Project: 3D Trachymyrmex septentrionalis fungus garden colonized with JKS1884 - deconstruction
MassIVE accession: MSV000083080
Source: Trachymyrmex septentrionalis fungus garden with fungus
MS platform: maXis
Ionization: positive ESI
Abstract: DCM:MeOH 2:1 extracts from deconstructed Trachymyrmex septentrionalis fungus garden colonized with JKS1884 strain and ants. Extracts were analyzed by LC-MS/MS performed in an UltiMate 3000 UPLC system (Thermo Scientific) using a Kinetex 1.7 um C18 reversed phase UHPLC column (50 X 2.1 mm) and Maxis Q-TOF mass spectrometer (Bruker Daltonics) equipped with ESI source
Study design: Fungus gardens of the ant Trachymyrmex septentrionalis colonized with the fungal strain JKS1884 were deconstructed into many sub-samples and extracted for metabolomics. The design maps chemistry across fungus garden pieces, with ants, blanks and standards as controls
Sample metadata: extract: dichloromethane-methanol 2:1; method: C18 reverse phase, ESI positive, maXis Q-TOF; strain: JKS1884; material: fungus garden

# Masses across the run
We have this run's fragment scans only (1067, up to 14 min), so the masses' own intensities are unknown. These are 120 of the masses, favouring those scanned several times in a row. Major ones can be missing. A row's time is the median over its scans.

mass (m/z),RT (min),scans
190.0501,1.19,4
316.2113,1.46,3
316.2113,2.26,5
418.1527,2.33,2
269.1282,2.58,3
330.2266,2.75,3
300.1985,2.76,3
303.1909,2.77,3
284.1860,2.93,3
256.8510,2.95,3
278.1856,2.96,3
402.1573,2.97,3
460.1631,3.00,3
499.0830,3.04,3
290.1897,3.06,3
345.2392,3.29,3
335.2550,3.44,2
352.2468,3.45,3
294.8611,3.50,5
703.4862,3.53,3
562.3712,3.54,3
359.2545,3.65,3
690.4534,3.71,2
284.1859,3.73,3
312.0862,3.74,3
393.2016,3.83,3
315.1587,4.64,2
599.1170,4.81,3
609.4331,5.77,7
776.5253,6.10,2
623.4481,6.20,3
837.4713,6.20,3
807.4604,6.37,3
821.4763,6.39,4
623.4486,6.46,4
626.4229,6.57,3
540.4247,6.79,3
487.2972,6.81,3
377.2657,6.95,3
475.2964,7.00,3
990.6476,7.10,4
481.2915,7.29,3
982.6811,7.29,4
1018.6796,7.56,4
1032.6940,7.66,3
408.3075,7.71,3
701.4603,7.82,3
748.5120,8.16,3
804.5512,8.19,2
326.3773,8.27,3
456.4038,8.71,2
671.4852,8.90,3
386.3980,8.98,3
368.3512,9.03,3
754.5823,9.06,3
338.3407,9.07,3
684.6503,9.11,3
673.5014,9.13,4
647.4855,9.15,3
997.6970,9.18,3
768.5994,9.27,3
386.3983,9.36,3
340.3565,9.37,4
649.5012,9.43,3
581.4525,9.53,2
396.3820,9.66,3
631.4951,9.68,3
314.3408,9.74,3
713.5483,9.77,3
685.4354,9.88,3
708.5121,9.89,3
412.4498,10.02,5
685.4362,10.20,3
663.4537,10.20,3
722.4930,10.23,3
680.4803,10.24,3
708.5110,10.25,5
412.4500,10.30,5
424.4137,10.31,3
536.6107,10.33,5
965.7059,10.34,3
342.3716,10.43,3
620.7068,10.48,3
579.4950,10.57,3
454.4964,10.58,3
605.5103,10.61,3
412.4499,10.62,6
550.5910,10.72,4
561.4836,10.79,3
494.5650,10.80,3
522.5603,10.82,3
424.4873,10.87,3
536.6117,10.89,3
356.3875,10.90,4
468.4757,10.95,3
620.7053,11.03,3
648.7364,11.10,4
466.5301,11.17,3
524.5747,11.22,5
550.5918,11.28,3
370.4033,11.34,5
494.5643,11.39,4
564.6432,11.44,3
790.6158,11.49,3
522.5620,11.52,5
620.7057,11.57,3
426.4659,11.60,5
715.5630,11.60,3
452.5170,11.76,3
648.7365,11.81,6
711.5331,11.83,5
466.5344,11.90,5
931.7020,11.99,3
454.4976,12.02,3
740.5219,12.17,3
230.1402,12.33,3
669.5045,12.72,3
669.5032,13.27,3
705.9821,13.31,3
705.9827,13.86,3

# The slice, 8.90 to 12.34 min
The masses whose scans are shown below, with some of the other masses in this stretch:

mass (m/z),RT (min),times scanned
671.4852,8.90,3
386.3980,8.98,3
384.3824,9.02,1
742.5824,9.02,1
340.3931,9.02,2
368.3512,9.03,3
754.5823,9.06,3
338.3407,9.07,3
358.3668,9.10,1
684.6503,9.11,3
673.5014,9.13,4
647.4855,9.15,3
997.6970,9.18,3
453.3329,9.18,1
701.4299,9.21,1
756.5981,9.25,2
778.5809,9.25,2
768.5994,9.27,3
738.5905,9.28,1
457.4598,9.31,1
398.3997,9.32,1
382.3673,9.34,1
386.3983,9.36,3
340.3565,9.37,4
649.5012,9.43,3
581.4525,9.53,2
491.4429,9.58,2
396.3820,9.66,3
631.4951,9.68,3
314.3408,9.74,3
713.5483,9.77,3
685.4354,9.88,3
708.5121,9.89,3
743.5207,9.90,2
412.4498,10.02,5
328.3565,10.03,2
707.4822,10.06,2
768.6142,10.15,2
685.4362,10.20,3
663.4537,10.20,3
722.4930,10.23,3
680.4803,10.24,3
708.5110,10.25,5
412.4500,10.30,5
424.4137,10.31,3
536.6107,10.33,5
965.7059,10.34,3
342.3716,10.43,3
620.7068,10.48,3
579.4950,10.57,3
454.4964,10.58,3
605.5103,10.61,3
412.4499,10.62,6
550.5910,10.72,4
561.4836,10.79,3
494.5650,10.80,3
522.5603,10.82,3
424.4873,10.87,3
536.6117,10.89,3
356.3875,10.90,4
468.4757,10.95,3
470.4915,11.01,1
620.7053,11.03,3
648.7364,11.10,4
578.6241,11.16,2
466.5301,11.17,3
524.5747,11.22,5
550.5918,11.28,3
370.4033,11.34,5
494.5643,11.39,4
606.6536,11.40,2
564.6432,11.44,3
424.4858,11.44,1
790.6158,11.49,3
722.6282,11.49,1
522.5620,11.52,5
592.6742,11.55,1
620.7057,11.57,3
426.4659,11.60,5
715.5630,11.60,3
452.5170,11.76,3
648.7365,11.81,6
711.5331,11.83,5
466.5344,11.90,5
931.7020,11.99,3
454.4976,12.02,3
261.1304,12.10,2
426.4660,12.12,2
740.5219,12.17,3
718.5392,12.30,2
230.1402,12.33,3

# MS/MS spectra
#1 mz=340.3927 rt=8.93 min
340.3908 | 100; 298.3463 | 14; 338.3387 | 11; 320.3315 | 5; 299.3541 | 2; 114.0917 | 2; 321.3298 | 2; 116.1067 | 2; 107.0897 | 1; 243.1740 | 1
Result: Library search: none. Formula: undetermined. Neutral losses: C3H6 to 298.3463. By mass alone: 114.0917 C6H12NO+.

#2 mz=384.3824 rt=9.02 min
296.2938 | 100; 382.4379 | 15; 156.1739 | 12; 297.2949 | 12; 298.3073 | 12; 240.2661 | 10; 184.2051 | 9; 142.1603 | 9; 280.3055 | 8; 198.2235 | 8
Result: Likely formula C24H49NO2 ([M+H]+, ion C24H50NO2+). A better scan would help confirm this. Estimated probability 0.81.
Fragment ions:
296.2938 = C19H38NO+ (loss of C5H12O)

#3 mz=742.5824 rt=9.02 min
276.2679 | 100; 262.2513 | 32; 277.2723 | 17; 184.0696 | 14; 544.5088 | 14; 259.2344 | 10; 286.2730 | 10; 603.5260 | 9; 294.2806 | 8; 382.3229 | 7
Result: Likely formula C42H79NO9 ([M+H]+, ion C42H80NO9+). Estimated probability 0.86.
Fragment ions:
544.5088 = C36H66NO2+ (loss of C6H14O7)
294.2806 = C19H36NO+
286.2730 = C17H36NO2+
276.2679 = C19H34N+

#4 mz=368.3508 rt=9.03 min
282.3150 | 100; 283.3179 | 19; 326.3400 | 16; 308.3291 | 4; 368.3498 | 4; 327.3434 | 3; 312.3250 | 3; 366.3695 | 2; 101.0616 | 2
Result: Ion formula probably C23H46NO2+. A better scan would help confirm this. Estimated probability 0.79.
Fragment ions:
368.3498 = C23H46NO2+ precursor
282.3150 = C19H40N+ (loss of C4H6O2)

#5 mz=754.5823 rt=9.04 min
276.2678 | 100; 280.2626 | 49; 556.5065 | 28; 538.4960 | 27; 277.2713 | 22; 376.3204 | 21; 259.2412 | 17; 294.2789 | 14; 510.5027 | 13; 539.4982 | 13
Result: Likely formula C43H79NO9 ([M+H]+, ion C43H80NO9+). Estimated probability 0.99.
Fragment ions:
510.5027 = C36H64N+
376.3204 = C24H42NO2+
294.2789 = C19H36NO+
280.2626 = C18H34NO+
276.2678 = C19H34N+
259.2412 = C19H31+

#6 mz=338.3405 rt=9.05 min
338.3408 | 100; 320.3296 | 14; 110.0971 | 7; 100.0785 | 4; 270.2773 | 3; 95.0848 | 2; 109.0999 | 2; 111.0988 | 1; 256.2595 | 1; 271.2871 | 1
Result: Ion formula C22H44NO+; adduct and structure open. A better scan would help confirm this.

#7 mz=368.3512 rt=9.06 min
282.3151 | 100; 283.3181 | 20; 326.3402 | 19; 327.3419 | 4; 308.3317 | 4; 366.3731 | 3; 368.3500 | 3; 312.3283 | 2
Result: Ion formula C23H46NO2+; adduct and structure open. Estimated probability 0.99.
Fragment ions:
368.3500 = C23H46NO2+ precursor
282.3151 = C19H40N+ (loss of C4H6O2)

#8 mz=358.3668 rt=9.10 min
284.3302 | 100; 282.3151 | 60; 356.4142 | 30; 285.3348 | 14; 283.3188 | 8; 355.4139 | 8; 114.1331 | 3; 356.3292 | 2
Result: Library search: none. Candidate ion formulas, none certain: C22H48NO2+, score 0.39.

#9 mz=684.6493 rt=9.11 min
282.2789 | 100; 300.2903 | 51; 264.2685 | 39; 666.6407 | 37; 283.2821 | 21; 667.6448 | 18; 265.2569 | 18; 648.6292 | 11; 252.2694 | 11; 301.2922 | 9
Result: A weak lead: Cer 42:0;O4, C42H85NO5, [M+H]+. Estimated probability 0.53.
Fragment ions:
666.6407 = C42H84NO4+ (loss of H2O)
648.6292 = C42H82NO3+ (loss of 2 H2O)
300.2903 = C18H38NO2+
282.2789 = C18H36NO+
264.2685 = C18H34N+
252.2694 = C17H34N+

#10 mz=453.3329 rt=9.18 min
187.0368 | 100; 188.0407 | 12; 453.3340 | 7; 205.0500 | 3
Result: Ion formula probably C28H46NaO3+. This ion alone may not settle the call. Estimated probability 0.69.
Fragment ions:
453.3340 = C28H46NaO3+ precursor
187.0368 = C9H8NaO3+

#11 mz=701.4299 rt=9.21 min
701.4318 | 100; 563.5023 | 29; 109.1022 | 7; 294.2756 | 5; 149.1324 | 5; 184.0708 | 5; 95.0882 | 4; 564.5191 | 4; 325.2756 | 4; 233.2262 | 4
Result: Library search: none. Formula: undetermined. By mass alone: 149.1324 C11H17+, 109.1022 C8H13+.

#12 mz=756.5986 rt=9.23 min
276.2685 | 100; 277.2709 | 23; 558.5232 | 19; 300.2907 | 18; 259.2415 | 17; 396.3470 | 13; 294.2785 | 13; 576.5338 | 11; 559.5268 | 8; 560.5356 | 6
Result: Likely formula C43H81NO9 ([M+H]+, ion C43H82NO9+). Estimated probability 1.00.
Fragment ions:
576.5338 = C37H70NO3+ (loss of C6H12O6)
396.3470 = C24H46NO3+
300.2907 = C18H38NO2+
294.2785 = C19H36NO+
276.2685 = C19H34N+
259.2415 = C19H31+

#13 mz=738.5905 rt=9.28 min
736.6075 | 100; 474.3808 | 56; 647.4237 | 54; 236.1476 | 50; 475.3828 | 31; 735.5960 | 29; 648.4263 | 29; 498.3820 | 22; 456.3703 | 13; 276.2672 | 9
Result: Ion formula probably C43H80NO8+. A better scan would help confirm this.

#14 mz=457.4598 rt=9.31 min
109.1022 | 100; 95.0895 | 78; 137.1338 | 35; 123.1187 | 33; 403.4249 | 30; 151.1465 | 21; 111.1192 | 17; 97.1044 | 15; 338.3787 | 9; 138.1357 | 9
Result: Likely formula C29H60O3 ([M+H]+, ion C29H61O3+).

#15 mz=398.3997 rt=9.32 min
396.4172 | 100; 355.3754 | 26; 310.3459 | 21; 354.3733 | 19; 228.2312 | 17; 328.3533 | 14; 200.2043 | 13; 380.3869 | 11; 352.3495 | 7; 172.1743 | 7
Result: Ion formula probably C25H52NO2+. Much of the strong signal is not assigned to this ion.

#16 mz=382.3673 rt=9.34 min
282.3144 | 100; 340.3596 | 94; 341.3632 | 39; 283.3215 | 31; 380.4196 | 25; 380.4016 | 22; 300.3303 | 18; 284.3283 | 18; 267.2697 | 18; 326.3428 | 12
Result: Likely formula C24H47NO2 ([M+H]+, ion C24H48NO2+). Estimated probability 0.73.
Fragment ions:
340.3596 = C22H46NO+ (loss of C2H2O)
326.3428 = C21H44NO+ (loss of C3H4O)
282.3144 = C19H40N+ (loss of C5H8O2)
267.2697 = C18H35O+ (loss of C6H13NO)

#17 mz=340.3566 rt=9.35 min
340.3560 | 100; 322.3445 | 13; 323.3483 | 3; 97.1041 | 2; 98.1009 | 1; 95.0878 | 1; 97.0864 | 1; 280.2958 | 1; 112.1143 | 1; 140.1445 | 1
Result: Ion formula C22H46NO+; adduct and structure open. A better scan would help confirm this.

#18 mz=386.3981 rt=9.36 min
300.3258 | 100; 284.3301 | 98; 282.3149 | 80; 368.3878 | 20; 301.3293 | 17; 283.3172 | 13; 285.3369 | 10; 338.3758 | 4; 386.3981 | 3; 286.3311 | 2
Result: Likely formula C24H51NO2 ([M+H]+, ion C24H52NO2+). Estimated probability 0.72.
Fragment ions:
386.3981 = C24H52NO2+ precursor
368.3878 = C24H50NO+ (loss of H2O)
300.3258 = C19H42NO+ (loss of C5H10O)
284.3301 = C19H42N+ (loss of C5H10O2)
282.3149 = C19H40N+ (loss of C5H12O2)

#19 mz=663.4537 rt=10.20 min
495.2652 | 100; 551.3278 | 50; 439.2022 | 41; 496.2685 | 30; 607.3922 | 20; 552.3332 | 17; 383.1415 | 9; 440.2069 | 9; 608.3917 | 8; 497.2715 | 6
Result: Putatively Tris(2,4-di-tert-butylphenyl)phosphate (C42H63O4P, [M+H]+): CC(C)(C)c1ccc(OP(=O)(Oc2ccc(C(C)(C)C)cc2C(C)(C)C)Oc2ccc(C(C)(C)C)cc2C(C)(C)C)c(C(C)(C)C)c1.
Fragment ions:
607.3922 = C38H56O4P+ (loss of C4H8)
551.3278 = C34H48O4P+ (loss of C8H16)
495.2652 = C30H40O4P+ (loss of C12H24)
439.2022 = C26H32O4P+
383.1415 = C22H24O4P+

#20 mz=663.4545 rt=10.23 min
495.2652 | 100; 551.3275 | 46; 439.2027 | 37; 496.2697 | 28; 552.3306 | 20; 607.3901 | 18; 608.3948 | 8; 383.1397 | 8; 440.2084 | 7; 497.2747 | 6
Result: C42H63O4P, seen as [M+H]+. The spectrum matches Tris(2,4-di-tert-butylphenyl)phosphate, CC(C)(C)c1ccc(OP(=O)(Oc2ccc(C(C)(C)C)cc2C(C)(C)C)Oc2ccc(C(C)(C)C)cc2C(C)(C)C)c(C(C)(C)C)c1 (MSI level 2).
Fragment ions:
607.3901 = C38H56O4P+ (loss of C4H8)
551.3275 = C34H48O4P+ (loss of C8H16)
495.2652 = C30H40O4P+ (loss of C12H24)
439.2027 = C26H32O4P+
383.1397 = C22H24O4P+

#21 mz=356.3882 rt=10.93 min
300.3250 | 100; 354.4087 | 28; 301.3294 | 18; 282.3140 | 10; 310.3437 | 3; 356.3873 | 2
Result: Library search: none. Candidate ion formulas, none certain: C23H50NO+, score 0.53. Top candidate: [M+H]+ of C23H49NO.

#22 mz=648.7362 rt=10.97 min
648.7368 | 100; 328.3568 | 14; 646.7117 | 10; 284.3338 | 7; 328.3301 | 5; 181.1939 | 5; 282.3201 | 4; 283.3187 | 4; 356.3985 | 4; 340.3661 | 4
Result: Ion formula probably C45H94N+. A better scan would help confirm this.

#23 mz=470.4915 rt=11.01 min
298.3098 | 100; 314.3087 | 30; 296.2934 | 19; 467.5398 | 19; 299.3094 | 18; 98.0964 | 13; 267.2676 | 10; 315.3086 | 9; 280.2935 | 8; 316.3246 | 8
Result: Ion formula probably C30H64NO2+. Estimated probability 0.69.
Fragment ions:
298.3098 = C19H40NO+ (loss of C11H24O)
98.0964 = C6H12N+

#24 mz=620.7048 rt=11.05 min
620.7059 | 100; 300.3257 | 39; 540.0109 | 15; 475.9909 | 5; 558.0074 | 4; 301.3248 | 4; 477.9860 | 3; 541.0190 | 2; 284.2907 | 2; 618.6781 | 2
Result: Likely inorganic or metal-containing ion. A better scan would help confirm this. Estimated probability 0.78.

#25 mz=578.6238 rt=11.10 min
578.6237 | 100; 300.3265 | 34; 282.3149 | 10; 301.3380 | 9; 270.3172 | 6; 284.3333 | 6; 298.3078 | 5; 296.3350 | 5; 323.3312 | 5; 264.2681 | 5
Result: Ion formula probably C39H80NO+. Estimated probability 0.58.
Fragment ions:
578.6237 = C39H80NO+ precursor
323.3312 = C22H43O+
300.3265 = C19H42NO+
284.3333 = C19H42N+
282.3149 = C19H40N+
270.3172 = C18H40N+
264.2681 = C18H34N+

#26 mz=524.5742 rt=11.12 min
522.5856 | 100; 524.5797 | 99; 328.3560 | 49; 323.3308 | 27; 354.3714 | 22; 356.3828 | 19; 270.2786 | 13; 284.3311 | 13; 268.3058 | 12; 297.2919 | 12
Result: Ion formula probably C35H74NO+. A better scan would help confirm this.

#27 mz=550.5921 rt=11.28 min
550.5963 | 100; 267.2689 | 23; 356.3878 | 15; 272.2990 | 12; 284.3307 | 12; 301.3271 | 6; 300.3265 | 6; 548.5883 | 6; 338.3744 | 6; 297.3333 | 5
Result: Ion formula probably C37H76NO+.

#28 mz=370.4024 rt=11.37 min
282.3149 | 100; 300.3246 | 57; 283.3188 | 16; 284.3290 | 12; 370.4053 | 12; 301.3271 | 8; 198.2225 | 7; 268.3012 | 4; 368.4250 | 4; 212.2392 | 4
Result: Ion formula probably C24H52NO+. A better scan would help confirm this. Estimated probability 0.66.
Fragment ions:
370.4053 = C24H52NO+ precursor
282.3149 = C19H40N+ (loss of C5H12O)
268.3012 = C18H38N+ (loss of C6H14O)
198.2225 = C13H28N+ (loss of C11H24O)

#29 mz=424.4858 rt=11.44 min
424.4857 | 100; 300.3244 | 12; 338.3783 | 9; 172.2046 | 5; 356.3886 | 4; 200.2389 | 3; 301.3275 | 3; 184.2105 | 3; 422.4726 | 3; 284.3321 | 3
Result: Ion formula probably C29H62N+. A better scan would help confirm this.

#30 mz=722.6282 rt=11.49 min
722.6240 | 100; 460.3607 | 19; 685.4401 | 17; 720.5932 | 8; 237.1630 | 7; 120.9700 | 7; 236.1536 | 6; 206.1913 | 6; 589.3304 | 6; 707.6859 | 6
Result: Ion formula probably C42H85NNaO6+. This ion alone may not settle the call.

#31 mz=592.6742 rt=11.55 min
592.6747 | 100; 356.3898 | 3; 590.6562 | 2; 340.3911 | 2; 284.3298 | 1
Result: Ion formula C41H86N+; adduct and structure open. A better scan would help confirm this.

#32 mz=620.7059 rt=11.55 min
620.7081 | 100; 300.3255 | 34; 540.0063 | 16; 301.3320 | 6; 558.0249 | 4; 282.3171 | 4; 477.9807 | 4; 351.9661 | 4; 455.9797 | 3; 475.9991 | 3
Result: Likely inorganic or metal-containing ion. A better scan would help confirm this. Estimated probability 0.76.

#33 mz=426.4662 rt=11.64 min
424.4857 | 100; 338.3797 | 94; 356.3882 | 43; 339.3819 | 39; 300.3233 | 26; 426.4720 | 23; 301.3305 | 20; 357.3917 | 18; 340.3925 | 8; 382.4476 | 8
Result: Ion formula probably C28H60NO+. A better scan would help confirm this.

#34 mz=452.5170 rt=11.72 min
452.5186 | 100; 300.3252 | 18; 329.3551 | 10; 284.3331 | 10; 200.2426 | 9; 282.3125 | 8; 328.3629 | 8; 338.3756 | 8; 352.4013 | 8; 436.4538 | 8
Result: Ion formula probably C31H66N+. A better scan would help confirm this.

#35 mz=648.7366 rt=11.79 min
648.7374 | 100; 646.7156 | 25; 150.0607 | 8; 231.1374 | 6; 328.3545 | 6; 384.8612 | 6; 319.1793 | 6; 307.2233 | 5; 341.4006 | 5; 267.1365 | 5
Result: Ion formula probably C45H94N+. A better scan would help confirm this.

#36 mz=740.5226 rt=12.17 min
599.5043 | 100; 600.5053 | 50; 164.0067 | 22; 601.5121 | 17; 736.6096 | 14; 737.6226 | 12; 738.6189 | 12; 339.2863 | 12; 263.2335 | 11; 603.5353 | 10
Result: Ion formula C41H75NO8P+; adduct and structure open. Estimated probability 1.00. Likely class: Glycerophospholipids.
Fragment ions:
603.5353 = C39H71O4+ (loss of C2H4NO4P)
599.5043 = C39H67O4+ (loss of C2H8NO4P)

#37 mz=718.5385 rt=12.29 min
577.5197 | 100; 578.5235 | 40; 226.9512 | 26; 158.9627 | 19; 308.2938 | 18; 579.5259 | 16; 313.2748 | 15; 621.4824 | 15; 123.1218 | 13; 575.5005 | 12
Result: Ion formula C39H77NO8P+; adduct and structure open.

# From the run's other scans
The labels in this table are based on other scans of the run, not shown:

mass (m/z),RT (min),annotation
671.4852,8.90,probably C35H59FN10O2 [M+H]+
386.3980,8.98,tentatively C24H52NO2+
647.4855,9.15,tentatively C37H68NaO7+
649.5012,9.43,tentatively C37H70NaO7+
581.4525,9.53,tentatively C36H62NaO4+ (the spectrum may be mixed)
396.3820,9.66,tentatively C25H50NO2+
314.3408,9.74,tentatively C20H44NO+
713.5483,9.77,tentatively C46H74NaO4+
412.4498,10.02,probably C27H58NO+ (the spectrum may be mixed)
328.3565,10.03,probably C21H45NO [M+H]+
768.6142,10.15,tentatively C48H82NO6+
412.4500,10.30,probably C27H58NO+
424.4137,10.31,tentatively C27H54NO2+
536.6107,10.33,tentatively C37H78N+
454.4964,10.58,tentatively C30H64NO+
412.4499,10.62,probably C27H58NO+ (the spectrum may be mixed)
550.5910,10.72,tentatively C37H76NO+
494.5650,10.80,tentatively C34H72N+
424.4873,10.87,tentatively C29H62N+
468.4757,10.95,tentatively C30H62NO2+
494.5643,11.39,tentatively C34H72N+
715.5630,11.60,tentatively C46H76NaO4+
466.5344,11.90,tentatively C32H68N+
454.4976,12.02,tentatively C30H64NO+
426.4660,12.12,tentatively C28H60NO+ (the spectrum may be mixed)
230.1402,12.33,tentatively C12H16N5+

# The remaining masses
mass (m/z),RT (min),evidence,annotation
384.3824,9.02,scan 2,probably C24H49NO2 [M+H]+
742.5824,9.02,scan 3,probably C42H79NO9 [M+H]+
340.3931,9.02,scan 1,not assigned
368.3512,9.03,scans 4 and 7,tentatively C23H46NO2+
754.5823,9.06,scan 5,probably C43H79NO9 [M+H]+
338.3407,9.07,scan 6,probably C22H44NO+
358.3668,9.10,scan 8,not assigned
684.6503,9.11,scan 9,"tentatively Cer 42:0;O4, C42H85NO5 [M+H]+"
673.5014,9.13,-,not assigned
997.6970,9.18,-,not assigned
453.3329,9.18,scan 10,tentatively C28H46NaO3+
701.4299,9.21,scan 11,not assigned
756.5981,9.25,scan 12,probably C43H81NO9 [M+H]+
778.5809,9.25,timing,probably [M+Na]+ of the molecule that gives 756.5981 (C43H81NO9)
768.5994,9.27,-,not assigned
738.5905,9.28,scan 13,tentatively C43H80NO8+
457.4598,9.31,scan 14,probably C29H60O3 [M+H]+
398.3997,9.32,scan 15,tentatively C25H52NO2+ (the spectrum may be mixed)
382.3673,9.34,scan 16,probably C24H47NO2 [M+H]+
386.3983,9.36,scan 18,probably C24H51NO2 [M+H]+
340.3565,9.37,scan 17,probably C22H46NO+
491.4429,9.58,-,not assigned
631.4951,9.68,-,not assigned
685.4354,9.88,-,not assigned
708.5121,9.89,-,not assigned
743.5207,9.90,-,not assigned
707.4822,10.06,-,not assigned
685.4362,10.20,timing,"probably [M+Na]+ of the molecule that gives 663.4537 (putatively Tris(2,4-di-tert-butylphenyl)phosphate), usually a lab contaminant"
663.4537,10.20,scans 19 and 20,"putatively Tris(2,4-di-tert-butylphenyl)phosphate, C42H63O4P [M+H]+, usually a lab contaminant"
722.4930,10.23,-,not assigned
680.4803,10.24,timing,"probably [M+NH4]+ of the molecule that gives 663.4537 (putatively Tris(2,4-di-tert-butylphenyl)phosphate), usually a lab contaminant"
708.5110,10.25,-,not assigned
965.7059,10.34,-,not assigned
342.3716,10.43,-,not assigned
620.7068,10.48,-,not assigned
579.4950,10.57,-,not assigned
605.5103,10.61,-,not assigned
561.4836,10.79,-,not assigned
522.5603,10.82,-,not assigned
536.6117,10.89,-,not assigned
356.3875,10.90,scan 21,not assigned
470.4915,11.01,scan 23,tentatively C30H64NO2+
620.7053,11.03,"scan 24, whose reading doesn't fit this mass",not assigned
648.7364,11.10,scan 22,tentatively C45H94N+
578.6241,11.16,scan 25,tentatively C39H80NO+
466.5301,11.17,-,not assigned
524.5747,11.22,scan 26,tentatively C35H74NO+
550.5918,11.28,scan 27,tentatively C37H76NO+
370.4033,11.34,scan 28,tentatively C24H52NO+
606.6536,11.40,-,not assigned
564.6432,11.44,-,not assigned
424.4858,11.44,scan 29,tentatively C29H62N+
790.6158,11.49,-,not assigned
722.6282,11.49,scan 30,tentatively C42H85NNaO6+
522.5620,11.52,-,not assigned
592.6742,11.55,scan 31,probably C41H86N+
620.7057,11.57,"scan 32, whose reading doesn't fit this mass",not assigned
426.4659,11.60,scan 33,tentatively C28H60NO+
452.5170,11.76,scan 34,tentatively C31H66N+
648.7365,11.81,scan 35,tentatively C45H94N+
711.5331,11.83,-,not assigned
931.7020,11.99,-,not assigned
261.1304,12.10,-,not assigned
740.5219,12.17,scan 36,C41H75NO8P+
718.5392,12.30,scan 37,probably C39H77NO8P+

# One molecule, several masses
- At 9.25 min, 2 masses probably come from one molecule, C43H81NO9: 756.5981 [M+H]+ and 778.5809 [M+Na]+.
- At 10.20 min, 3 masses probably come from one molecule, putatively Tris(2,4-di-tert-butylphenyl)phosphate (C42H63O4P), usually a lab contaminant: 663.4537 [M+H]+, 685.4362 [M+Na]+ and 680.4803 [M+NH4]+.